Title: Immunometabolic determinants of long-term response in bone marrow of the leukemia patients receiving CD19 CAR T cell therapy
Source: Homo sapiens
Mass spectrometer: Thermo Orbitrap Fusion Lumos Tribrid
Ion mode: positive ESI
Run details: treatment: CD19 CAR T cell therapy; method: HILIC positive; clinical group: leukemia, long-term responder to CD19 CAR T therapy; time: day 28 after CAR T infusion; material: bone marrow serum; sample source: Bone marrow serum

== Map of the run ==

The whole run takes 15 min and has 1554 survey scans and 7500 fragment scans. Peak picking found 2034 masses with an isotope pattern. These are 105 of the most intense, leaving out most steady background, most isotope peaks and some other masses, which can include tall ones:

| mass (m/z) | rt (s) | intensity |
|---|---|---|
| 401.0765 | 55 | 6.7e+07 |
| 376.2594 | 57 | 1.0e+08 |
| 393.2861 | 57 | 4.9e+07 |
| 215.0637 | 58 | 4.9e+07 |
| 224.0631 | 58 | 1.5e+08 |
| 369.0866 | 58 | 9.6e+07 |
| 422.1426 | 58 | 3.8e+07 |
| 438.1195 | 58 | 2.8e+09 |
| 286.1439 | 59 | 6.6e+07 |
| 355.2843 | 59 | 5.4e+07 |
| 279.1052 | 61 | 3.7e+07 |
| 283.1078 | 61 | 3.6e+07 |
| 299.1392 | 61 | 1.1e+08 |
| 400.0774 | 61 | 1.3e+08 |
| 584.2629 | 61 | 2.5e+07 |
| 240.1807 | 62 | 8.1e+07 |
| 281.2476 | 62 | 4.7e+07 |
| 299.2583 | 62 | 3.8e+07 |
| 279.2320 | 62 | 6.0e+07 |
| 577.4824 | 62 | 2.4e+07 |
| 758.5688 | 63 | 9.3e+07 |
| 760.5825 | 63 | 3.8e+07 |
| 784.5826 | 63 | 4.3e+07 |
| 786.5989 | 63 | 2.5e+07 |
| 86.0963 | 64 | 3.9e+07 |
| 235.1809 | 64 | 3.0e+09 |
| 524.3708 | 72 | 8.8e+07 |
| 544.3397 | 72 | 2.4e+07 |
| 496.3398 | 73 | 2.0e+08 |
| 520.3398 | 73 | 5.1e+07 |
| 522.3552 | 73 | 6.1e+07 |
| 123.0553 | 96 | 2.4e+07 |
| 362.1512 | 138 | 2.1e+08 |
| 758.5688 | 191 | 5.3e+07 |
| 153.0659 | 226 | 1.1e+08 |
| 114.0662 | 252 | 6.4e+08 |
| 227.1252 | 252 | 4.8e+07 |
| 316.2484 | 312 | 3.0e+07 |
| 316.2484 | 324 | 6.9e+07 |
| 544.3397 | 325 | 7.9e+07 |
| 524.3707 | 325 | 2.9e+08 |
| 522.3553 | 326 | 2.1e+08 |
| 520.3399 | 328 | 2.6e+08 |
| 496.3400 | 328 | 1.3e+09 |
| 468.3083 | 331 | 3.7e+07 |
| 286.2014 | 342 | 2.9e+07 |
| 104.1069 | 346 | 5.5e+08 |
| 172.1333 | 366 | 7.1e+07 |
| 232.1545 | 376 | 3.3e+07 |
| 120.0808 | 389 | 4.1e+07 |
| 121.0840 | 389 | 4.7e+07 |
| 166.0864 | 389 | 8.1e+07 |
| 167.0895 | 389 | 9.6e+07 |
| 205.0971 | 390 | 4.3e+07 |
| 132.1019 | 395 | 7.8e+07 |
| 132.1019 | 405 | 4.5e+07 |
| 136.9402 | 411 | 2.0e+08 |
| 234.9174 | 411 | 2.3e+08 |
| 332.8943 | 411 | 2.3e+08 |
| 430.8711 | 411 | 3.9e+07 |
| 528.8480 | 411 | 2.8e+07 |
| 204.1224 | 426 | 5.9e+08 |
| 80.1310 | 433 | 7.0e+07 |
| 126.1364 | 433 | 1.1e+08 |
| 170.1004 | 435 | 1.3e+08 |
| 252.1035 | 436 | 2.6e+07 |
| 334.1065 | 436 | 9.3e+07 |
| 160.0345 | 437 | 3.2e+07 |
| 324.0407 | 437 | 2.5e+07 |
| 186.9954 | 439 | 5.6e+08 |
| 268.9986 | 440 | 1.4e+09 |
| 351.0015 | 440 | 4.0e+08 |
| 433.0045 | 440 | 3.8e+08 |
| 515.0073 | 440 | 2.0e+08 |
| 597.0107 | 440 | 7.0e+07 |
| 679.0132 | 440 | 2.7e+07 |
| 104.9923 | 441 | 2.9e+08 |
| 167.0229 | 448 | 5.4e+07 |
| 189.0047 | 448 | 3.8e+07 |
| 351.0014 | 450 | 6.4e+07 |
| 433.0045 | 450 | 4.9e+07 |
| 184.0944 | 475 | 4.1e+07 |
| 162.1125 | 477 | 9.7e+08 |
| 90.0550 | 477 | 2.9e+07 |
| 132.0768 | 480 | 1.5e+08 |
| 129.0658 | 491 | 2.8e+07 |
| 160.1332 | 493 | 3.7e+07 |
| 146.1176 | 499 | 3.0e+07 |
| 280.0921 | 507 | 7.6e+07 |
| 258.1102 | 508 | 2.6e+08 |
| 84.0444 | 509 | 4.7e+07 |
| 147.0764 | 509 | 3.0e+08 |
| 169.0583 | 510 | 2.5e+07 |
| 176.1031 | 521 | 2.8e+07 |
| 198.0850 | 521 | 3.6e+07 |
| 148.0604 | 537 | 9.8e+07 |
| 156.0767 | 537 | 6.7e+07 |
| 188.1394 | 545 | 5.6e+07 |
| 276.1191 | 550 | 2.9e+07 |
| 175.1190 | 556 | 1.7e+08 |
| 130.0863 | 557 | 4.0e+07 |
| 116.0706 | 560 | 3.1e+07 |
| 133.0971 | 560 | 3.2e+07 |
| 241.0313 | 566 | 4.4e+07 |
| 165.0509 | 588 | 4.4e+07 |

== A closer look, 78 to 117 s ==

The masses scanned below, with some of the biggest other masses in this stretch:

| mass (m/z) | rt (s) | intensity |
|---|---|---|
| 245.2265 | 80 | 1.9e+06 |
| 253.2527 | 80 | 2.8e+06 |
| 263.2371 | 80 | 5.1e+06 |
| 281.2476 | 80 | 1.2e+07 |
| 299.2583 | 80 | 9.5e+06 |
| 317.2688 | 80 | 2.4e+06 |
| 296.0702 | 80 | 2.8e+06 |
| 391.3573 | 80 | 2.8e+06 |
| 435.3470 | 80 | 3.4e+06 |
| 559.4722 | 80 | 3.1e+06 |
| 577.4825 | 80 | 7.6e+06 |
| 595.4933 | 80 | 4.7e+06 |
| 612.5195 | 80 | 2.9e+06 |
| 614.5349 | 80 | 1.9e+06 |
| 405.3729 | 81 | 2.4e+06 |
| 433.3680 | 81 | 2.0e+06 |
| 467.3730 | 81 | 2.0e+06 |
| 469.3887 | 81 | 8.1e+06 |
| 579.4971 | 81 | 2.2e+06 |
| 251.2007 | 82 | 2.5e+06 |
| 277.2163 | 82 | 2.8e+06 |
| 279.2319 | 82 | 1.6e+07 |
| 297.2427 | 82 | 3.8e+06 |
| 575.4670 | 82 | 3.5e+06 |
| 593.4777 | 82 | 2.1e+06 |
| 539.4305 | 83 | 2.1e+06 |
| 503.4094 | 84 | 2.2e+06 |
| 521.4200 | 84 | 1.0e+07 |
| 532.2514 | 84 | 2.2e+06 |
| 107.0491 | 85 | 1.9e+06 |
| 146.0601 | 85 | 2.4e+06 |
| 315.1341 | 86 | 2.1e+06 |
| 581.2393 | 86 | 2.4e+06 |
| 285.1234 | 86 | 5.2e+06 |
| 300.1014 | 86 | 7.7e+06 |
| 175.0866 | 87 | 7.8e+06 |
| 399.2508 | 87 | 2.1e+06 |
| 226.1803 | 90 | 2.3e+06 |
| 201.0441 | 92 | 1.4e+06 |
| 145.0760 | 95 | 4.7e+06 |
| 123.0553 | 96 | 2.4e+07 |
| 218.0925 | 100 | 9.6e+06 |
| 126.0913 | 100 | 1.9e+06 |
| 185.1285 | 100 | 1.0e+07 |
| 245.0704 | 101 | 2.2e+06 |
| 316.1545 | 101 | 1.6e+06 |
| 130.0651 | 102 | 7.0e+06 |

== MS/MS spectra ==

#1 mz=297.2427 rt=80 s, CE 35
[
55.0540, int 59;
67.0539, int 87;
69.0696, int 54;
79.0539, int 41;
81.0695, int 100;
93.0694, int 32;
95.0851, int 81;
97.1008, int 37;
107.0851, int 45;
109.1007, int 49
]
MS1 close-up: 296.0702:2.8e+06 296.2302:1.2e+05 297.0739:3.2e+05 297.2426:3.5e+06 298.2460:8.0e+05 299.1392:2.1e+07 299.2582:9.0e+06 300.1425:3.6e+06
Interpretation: Ion formula C18H33O3+; adduct and structure open.
Assigned peaks:
  55.0540: C4H7+
  67.0539: C5H7+
  69.0696: C5H9+
  79.0539: C6H7+
  81.0695: C6H9+
  93.0694: C7H9+
  95.0851: C7H11+
  97.1008: C7H13+
  107.0851: C8H11+
  109.1007: C8H13+

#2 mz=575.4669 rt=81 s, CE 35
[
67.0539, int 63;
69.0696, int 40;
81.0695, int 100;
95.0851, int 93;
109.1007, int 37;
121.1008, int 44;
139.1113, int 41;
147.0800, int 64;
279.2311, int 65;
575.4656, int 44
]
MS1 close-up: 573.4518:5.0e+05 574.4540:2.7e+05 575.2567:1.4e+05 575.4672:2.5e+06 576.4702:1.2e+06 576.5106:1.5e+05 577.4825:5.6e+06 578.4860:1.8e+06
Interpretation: Best ion formula, uncertain: C36H63O5+.
Assigned peaks:
  67.0539: C5H7+
  69.0696: C5H9+
  81.0695: C6H9+
  95.0851: C7H11+
  109.1007: C8H13+
  121.1008: C9H13+
  139.1113: C9H15O+
  147.0800: C10H11O+
  279.2311: C18H31O2+
  575.4656: C36H63O5+ (precursor)

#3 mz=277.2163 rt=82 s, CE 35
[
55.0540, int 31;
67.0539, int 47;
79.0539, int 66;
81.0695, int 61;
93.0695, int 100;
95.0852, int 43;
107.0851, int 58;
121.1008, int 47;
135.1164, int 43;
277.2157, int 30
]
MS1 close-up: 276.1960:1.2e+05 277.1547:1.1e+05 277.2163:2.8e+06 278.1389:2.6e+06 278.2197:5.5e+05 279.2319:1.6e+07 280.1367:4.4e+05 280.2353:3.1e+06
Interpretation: Ion formula C18H29O2+; adduct and structure open.
Assigned peaks:
  55.0540: C4H7+
  67.0539: C5H7+
  79.0539: C6H7+
  81.0695: C6H9+
  93.0695: C7H9+
  95.0852: C7H11+
  107.0851: C8H11+
  121.1008: C9H13+
  135.1164: C10H15+
  277.2157: C18H29O2+ (precursor)

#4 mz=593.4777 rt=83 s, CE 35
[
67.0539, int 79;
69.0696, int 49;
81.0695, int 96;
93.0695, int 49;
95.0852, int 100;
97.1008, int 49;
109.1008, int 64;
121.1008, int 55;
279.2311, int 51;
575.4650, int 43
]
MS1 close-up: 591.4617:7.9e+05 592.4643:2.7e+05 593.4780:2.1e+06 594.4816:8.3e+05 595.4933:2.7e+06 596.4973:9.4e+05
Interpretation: Elutes with scan 1, and together they fit one molecule, C18H32O3, as [M+H]+ there and [2M+H]+ here. So this ion is probably C36H65O6+.
Assigned peaks:
  67.0539: C5H7+
  69.0696: C5H9+
  81.0695: C6H9+
  93.0695: C7H9+
  95.0852: C7H11+
  97.1008: C7H13+
  109.1008: C8H13+
  121.1008: C9H13+
  279.2311: C18H31O2+
  575.4650: C36H63O5+ (loss of H2O)

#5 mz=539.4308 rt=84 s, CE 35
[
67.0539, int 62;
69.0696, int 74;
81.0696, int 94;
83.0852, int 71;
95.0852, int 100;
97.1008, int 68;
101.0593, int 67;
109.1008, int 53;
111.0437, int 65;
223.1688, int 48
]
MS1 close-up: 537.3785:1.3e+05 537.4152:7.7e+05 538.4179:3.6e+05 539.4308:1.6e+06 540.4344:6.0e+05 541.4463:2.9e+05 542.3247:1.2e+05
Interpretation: Level 4: C32H58O6 | [M+H]+.
Assigned peaks:
  67.0539: C5H7+
  69.0696: C5H9+
  81.0696: C6H9+
  83.0852: C6H11+
  95.0852: C7H11+
  97.1008: C7H13+
  101.0593: C5H9O2+
  109.1008: C8H13+
  111.0437: C6H7O2+
  223.1688: C14H23O2+

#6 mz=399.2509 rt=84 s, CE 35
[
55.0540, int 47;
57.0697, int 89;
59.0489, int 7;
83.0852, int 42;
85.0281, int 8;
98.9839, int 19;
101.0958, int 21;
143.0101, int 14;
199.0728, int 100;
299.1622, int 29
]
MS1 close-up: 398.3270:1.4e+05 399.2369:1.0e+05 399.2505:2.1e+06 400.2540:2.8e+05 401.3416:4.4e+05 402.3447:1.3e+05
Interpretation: [M+H]+ of C18H39O7P; best candidate, uncertain: Tri(butoxyethyl)phosphate, CCCCOCCOP(=O)(OCCOCCCC)OCCOCCCC.
Possible structures for C18H39O7P [M+H]+ (probability):
  Tri(butoxyethyl)phosphate, CCCCOCCOP(=O)(OCCOCCCC)OCCOCCCC: 53%
  not listed: 47%
Assigned peaks:
  55.0540: C4H7+
  57.0697: C4H9+
  59.0489: C3H7O+
  83.0852: C6H11+
  85.0281: C4H5O2+
  98.9839: H4O4P+
  101.0958: C6H13O+
  143.0101: C2H8O5P+
  199.0728: C6H16O5P+

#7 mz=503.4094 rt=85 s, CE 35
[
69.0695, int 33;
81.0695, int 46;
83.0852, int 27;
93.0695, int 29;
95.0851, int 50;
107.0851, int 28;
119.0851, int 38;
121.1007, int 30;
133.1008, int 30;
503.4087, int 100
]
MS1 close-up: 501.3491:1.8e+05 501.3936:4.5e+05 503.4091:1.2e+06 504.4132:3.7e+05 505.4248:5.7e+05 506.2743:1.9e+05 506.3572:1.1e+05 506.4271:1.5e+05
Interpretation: Comes out with scan 5, and the two masses fit one molecule, C32H58O6, as [M+H]+ there and [M+H-2H2O]+ here. So this ion is probably C32H55O4+.
Assigned peaks:
  69.0695: C5H9+
  81.0695: C6H9+
  83.0852: C6H11+
  93.0695: C7H9+
  95.0851: C7H11+
  107.0851: C8H11+
  119.0851: C9H11+
  121.1007: C9H13+
  133.1008: C10H13+
  503.4087: C32H55O4+ (precursor)

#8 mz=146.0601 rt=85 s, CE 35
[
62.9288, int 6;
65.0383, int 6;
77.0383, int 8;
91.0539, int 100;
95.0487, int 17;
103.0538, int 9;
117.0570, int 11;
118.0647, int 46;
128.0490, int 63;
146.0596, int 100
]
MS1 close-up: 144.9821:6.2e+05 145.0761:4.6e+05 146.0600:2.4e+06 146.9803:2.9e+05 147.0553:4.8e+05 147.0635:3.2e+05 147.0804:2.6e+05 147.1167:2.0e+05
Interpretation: Ion formula C9H8NO+; adduct and structure open.
Assigned peaks:
  65.0383: C5H5+ (loss of C4H3NO)
  77.0383: C6H5+ (loss of C3H3NO)
  91.0539: C7H7+ (loss of C2HNO)
  103.0538: C8H7+ (loss of HNCO)
  117.0570: C8H7N+•
  118.0647: C8H8N+ (loss of CO)
  128.0490: C9H6N+ (loss of H2O)
  146.0596: C9H8NO+ (precursor)

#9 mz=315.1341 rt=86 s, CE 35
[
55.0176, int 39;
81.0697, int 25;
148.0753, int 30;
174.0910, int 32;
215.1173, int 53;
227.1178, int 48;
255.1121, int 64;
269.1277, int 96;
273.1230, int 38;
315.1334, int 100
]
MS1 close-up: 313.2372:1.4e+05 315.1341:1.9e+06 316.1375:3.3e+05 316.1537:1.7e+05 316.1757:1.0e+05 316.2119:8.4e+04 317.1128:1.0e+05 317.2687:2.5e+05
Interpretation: Ion formula C17H19N2O4+; adduct and structure open.
Possible structures for C17H18N2O4 [M+H]+ (probability):
  C=CC1=C(C)C(=O)NC1=Cc1[nH]c(C=O)c(CCC(=O)O)c1C: 20%
  C=CC1=C(C)C(=Cc2[nH]c(C=O)c(CCC(=O)O)c2C)NC1=O: 5%
  not listed: 75%
Assigned peaks:
  55.0176: C3H3O+
  81.0697: C6H9+
  148.0753: C9H10NO+
  174.0910: C11H12NO+
  215.1173: C13H15N2O+
  227.1178: C14H15N2O+ (loss of C3H4O3)
  255.1121: C15H15N2O2+ (loss of C2H4O2)
  269.1277: C16H17N2O2+ (loss of CH2O2)
  273.1230: C15H17N2O3+ (loss of C2H2O)
  315.1334: C17H19N2O4+ (precursor)

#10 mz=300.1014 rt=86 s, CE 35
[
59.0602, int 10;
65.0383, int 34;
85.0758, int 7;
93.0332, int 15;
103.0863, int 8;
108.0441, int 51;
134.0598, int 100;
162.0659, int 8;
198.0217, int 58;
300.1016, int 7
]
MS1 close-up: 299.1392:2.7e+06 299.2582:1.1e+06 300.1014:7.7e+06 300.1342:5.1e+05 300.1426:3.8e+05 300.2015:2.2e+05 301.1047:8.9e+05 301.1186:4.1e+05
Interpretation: Ion C12H18N3O4S+, likely [M+H]+ of C12H17N3O4S; structure open. Likely class: Benzene and substituted derivatives.
Assigned peaks:
  59.0602: C2H7N2+
  65.0383: C5H5+
  85.0758: C4H9N2+
  93.0332: C6H5O+
  103.0863: C4H11N2O+
  108.0441: C6H6NO+
  134.0598: C8H8NO+
  162.0659: C8H8N3O+
  198.0217: C8H8NO3S+
  300.1016: C12H18N3O4S+ (precursor)

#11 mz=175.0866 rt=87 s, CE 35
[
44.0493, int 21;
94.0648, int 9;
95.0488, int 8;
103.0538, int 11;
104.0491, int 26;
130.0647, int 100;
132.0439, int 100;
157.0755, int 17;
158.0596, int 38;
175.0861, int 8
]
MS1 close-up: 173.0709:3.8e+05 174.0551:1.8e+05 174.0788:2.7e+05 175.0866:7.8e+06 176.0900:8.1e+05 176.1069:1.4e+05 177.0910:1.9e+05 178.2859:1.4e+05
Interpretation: Ion formula C10H11N2O+; adduct and structure open. Possibly formed in the source.
Assigned peaks:
  44.0493: C2H6N+
  94.0648: C6H8N+ (loss of C4H3NO)
  95.0488: C6H7O+ (loss of C4H4N2)
  103.0538: C8H7+ (loss of C2H4N2O)
  104.0491: C7H6N+ (loss of C3H5NO)
  130.0647: C9H8N+ (loss of CH3NO)
  132.0439: C8H6NO+ (loss of C2H5N)
  157.0755: C10H9N2+ (loss of H2O)
  158.0596: C10H8NO+ (loss of NH3)
  175.0861: C10H11N2O+ (precursor)

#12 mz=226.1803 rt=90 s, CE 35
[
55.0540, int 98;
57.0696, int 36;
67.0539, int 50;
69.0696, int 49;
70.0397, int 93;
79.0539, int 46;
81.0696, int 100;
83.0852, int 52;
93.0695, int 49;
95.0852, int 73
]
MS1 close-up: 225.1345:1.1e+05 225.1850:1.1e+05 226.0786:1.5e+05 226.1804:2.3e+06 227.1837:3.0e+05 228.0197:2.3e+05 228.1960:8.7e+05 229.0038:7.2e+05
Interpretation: Ion formula C13H24NO2+; adduct and structure open.
Assigned peaks:
  55.0540: C4H7+
  57.0696: C4H9+
  67.0539: C5H7+
  69.0696: C5H9+
  79.0539: C6H7+
  81.0696: C6H9+
  83.0852: C6H11+
  93.0695: C7H9+
  95.0852: C7H11+

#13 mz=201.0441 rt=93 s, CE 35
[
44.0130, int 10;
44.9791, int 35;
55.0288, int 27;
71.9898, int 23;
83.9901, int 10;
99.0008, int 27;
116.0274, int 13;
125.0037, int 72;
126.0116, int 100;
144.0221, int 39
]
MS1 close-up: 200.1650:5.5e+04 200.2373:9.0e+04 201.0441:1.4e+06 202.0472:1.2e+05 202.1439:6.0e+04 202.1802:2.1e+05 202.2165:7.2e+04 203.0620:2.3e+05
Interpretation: [M+H]+ of C6H8N4O2S; best candidate, uncertain: 2-(2-amino-1,3-thiazol-4-yl)-2-methoxyiminoacetamide, CON=C(C(N)=O)c1csc(N)n1.
Possible structures for C6H8N4O2S [M+H]+ (probability):
  2-(2-amino-1,3-thiazol-4-yl)-2-methoxyiminoacetamide, CON=C(C(N)=O)c1csc(N)n1: 57%
  not listed: 43%
Assigned peaks:
  44.0130: CH2NO+
  44.9791: CHS+
  55.0288: C2H3N2+
  71.9898: C2H2NS+
  83.9901: C3H2NS+
  99.0008: C3H3N2S+
  116.0274: C3H6N3S+ (loss of C3H3NO2)
  125.0037: C4H3N3S+•
  126.0116: C4H4N3S+ (loss of C2H5NO2)
  144.0221: C4H6N3OS+ (loss of C2H3NO)

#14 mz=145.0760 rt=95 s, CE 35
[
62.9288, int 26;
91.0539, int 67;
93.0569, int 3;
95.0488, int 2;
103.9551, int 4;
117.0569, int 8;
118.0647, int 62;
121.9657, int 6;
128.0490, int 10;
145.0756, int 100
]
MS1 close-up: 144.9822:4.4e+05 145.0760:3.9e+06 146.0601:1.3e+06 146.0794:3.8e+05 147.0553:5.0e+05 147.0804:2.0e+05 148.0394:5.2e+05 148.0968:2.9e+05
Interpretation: Ion C9H9N2+, likely [M+H]+ of C9H8N2; structure open.
Possible structures for C9H8N2 [M+H]+ (probability):
  3-Aminoquinoline, Nc1cnc2ccccc2c1: 25%
  5-aminoisoquinoline, Nc1cccc2cnccc12: 6%
  not listed: 69%
Assigned peaks:
  91.0539: C7H7+ (loss of C2H2N2)
  117.0569: C8H7N+•
  118.0647: C8H8N+ (loss of HCN)
  128.0490: C9H6N+ (loss of NH3)
  145.0756: C9H9N2+ (precursor)

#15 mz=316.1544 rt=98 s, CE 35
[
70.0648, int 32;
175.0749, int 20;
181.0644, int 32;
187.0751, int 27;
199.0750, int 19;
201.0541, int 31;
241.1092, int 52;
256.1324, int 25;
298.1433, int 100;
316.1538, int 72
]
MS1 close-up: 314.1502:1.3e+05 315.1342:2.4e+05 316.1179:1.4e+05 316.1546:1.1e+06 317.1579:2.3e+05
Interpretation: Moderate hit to oxycodone, COc1ccc2c3c1OC1C(=O)CCC4(O)C(C2)N(C)CCC314; C18H21NO4 as [M+H]+. The formula is firmer than the structure.
Assigned peaks:
  175.0749: C11H11O2+
  181.0644: C13H9O+
  187.0751: C12H11O2+
  199.0750: C13H11O2+
  241.1092: C15H15NO2+•
  256.1324: C16H18NO2+ (loss of C2H4O2)
  298.1433: C18H20NO3+ (loss of H2O)
  316.1538: C18H22NO4+ (precursor)

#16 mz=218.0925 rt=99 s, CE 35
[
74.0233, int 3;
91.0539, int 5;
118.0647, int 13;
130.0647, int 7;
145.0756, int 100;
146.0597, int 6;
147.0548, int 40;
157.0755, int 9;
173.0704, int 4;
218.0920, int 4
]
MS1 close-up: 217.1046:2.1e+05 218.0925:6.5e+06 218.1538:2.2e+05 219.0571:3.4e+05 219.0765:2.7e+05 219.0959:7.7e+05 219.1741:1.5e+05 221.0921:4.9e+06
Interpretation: Ion C11H12N3O2+, likely [M+H]+ of C11H11N3O2; structure open.
Assigned peaks:
  91.0539: C7H7+
  118.0647: C8H8N+
  130.0647: C9H8N+ (loss of C2H4N2O2)
  145.0756: C9H9N2+ (loss of C2H3NO2)
  146.0597: C9H8NO+ (loss of C2H4N2O)
  147.0548: C8H7N2O+ (loss of C3H5NO)
  157.0755: C10H9N2+ (loss of CH3NO2)
  218.0920: C11H12N3O2+ (precursor)

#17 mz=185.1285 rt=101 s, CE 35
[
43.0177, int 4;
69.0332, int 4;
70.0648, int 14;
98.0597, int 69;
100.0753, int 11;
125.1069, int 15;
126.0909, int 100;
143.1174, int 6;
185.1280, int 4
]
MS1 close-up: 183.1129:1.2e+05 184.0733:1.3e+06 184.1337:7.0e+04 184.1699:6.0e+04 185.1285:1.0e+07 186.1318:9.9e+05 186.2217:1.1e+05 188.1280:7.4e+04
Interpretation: Ion formula C9H17N2O2+; adduct and structure open. Likely class: Pyrrolidines.
Assigned peaks:
  43.0177: C2H3O+
  70.0648: C4H8N+
  98.0597: C5H8NO+ (loss of C4H9NO)
  100.0753: C5H10NO+ (loss of C4H7NO)
  125.1069: C7H13N2+ (loss of C2H4O2)
  126.0909: C7H12NO+ (loss of C2H5NO)
  143.1174: C7H15N2O+ (loss of C2H2O)
  185.1280: C9H17N2O2+ (precursor)

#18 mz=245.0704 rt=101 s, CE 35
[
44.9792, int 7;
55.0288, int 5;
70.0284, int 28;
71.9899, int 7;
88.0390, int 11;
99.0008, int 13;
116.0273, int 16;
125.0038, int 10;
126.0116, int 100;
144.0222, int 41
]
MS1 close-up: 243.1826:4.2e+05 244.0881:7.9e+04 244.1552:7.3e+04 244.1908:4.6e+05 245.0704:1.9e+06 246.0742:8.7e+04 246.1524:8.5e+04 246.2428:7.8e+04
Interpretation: [M+H]+ of C8H12N4O3S; a weak lead is CON=C(C(=O)NCCO)c1csc(N)n1 or something close to it.
Possible structures for C8H12N4O3S [M+H]+ (probability):
  CON=C(C(=O)NCCO)c1csc(N)n1: 34%
  not listed: 66%
Assigned peaks:
  44.9792: CHS+
  55.0288: C2H3N2+
  70.0284: C3H4NO+
  71.9899: C2H2NS+
  88.0390: C3H6NO2+
  99.0008: C3H3N2S+
  116.0273: C3H6N3S+
  126.0116: C4H4N3S+
  144.0222: C4H6N3OS+

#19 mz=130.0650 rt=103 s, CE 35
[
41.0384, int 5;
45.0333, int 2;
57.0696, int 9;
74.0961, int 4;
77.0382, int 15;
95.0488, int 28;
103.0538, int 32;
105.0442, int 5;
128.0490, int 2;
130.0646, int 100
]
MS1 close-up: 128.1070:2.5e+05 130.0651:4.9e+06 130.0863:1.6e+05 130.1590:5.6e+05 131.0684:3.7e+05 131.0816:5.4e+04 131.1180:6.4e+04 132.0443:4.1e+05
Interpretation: Ion formula C9H8N+; adduct and structure open.
Assigned peaks:
  41.0384: C3H5+ (loss of C6H3N)
  77.0382: C6H5+ (loss of C3H3N)
  103.0538: C8H7+ (loss of HCN)
  130.0646: C9H8N+ (precursor)

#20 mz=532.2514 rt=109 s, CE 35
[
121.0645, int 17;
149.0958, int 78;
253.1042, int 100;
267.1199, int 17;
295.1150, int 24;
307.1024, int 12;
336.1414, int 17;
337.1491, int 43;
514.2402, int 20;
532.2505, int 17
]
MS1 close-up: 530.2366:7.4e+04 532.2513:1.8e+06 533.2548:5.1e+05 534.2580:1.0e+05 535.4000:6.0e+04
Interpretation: Tentative formulas, best first: C26H39NNaO9+ 0.82. Top candidate: [M+Na]+ of C26H39NO9. Assuming C26H39NNaO9+: peaks explained: 514.2402 C26H37NNaO8+, 337.1491 C14H25O9+, 336.1414 C15H23NNaO6+, 295.1150 C13H20NaO6+, 267.1199 C12H20NaO5+, 253.1042 C11H18NaO5+, 149.0958 C10H13O+, 121.0645 C8H9O+. Losses from the precursor: H2O to 514.2402.

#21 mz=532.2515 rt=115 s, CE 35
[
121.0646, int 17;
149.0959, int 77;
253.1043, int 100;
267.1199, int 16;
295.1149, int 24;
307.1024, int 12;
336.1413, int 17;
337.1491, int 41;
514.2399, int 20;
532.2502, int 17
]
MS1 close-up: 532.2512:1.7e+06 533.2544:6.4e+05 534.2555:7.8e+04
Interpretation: Tentative formulas, best first: C26H39NNaO9+ 0.81. Top candidate: [M+Na]+ of C26H39NO9. Assuming C26H39NNaO9+: fragments: 514.2399 C26H37NNaO8+, 337.1491 C14H25O9+, 336.1413 C15H23NNaO6+, 295.1149 C13H20NaO6+, 267.1199 C12H20NaO5+, 253.1043 C11H18NaO5+, 149.0959 C10H13O+, 121.0646 C8H9O+. Losses from the precursor: H2O to 514.2399.

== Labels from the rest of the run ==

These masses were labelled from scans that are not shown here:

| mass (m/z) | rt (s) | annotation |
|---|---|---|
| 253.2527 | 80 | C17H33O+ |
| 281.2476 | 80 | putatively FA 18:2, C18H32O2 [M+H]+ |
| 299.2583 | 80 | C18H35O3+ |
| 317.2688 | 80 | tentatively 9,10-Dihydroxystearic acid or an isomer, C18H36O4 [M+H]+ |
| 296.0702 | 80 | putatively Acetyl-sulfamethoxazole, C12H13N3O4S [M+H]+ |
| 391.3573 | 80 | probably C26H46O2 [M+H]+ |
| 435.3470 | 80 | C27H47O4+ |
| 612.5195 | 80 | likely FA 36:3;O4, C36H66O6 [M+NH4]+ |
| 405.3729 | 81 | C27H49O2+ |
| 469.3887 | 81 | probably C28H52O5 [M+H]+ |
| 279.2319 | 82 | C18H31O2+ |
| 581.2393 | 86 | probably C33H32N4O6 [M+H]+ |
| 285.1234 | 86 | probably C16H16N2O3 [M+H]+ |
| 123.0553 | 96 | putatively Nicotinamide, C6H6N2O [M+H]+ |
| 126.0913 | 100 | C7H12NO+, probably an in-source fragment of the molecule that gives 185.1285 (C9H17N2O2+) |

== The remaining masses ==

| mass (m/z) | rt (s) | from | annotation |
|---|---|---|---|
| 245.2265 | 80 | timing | probably [M+H-2H2O]+ of the molecule that gives 281.2476 (putatively FA 18:2) |
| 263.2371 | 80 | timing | probably [M+H-H2O]+ of the molecule that gives 281.2476 (putatively FA 18:2) |
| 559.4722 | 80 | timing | probably [M+H-2H2O]+ of the molecule that gives 612.5195 (likely FA 36:3;O4) |
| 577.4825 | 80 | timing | probably [M+H-H2O]+ of the molecule that gives 612.5195 (likely FA 36:3;O4) |
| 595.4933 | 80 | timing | probably [M+H]+ of the molecule that gives 612.5195 (likely FA 36:3;O4) |
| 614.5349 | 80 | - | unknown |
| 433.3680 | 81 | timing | probably [M+H-2H2O]+ of the molecule that gives 469.3887 (C28H52O5) |
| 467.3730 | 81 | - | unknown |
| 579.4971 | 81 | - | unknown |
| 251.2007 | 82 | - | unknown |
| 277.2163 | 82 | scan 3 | C18H29O2+ |
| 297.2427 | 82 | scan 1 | C18H33O3+ |
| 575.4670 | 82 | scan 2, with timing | C36H63O5+, probably an in-source fragment of the molecule that gives 593.4777 (C36H65O6+) |
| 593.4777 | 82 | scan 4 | C36H65O6+ |
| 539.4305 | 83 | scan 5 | probably C32H58O6 [M+H]+ |
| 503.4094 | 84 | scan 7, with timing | probably [M+H-2H2O]+ of the molecule that gives 539.4305 (C32H58O6) |
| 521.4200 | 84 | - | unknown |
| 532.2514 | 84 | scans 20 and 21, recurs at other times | unknown (perhaps background, or a peak's tail) |
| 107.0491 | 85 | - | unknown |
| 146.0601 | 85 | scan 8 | C9H8NO+ |
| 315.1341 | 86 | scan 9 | C17H19N2O4+ |
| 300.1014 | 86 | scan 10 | probably C12H17N3O4S [M+H]+ |
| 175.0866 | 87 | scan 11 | C10H11N2O+ |
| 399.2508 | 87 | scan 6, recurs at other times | tentatively Tri(butoxyethyl)phosphate, C18H39O7P [M+H]+, usually a lab contaminant (perhaps background, or a peak's tail) |
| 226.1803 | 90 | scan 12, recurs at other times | C13H24NO2+ (perhaps background, or a peak's tail) |
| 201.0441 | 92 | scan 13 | tentatively 2-(2-amino-1,3-thiazol-4-yl)-2-methoxyiminoacetamide, C6H8N4O2S [M+H]+ |
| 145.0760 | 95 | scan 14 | probably C9H8N2 [M+H]+ |
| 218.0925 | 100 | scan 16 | probably C11H11N3O2 [M+H]+ |
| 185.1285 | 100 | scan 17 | C9H17N2O2+ |
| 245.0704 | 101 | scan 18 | tentatively CON=C(C(=O)NCCO)c1csc(N)n1 or an isomer, C8H12N4O3S [M+H]+ |
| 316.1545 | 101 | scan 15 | tentatively oxycodone or an isomer, C18H21NO4 [M+H]+ |
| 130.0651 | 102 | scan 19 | C9H8N+ |

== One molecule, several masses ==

- At 80 s, 3 masses probably come from one molecule, putatively FA 18:2 (C18H32O2): 281.2476 [M+H]+, 263.2371 [M+H-H2O]+ and 245.2265 [M+H-2H2O]+.
- At 80 s, 4 masses probably come from one molecule, likely FA 36:3;O4 (C36H66O6): 612.5195 [M+NH4]+, 595.4933 [M+H]+, 577.4825 [M+H-H2O]+ and 559.4722 [M+H-2H2O]+.
- At 81 s, 2 masses probably come from one molecule, C28H52O5: 469.3887 [M+H]+ and 433.3680 [M+H-2H2O]+.
- At 83 s, 2 masses probably come from one molecule, C32H58O6: 539.4305 [M+H]+ and 503.4094 [M+H-2H2O]+.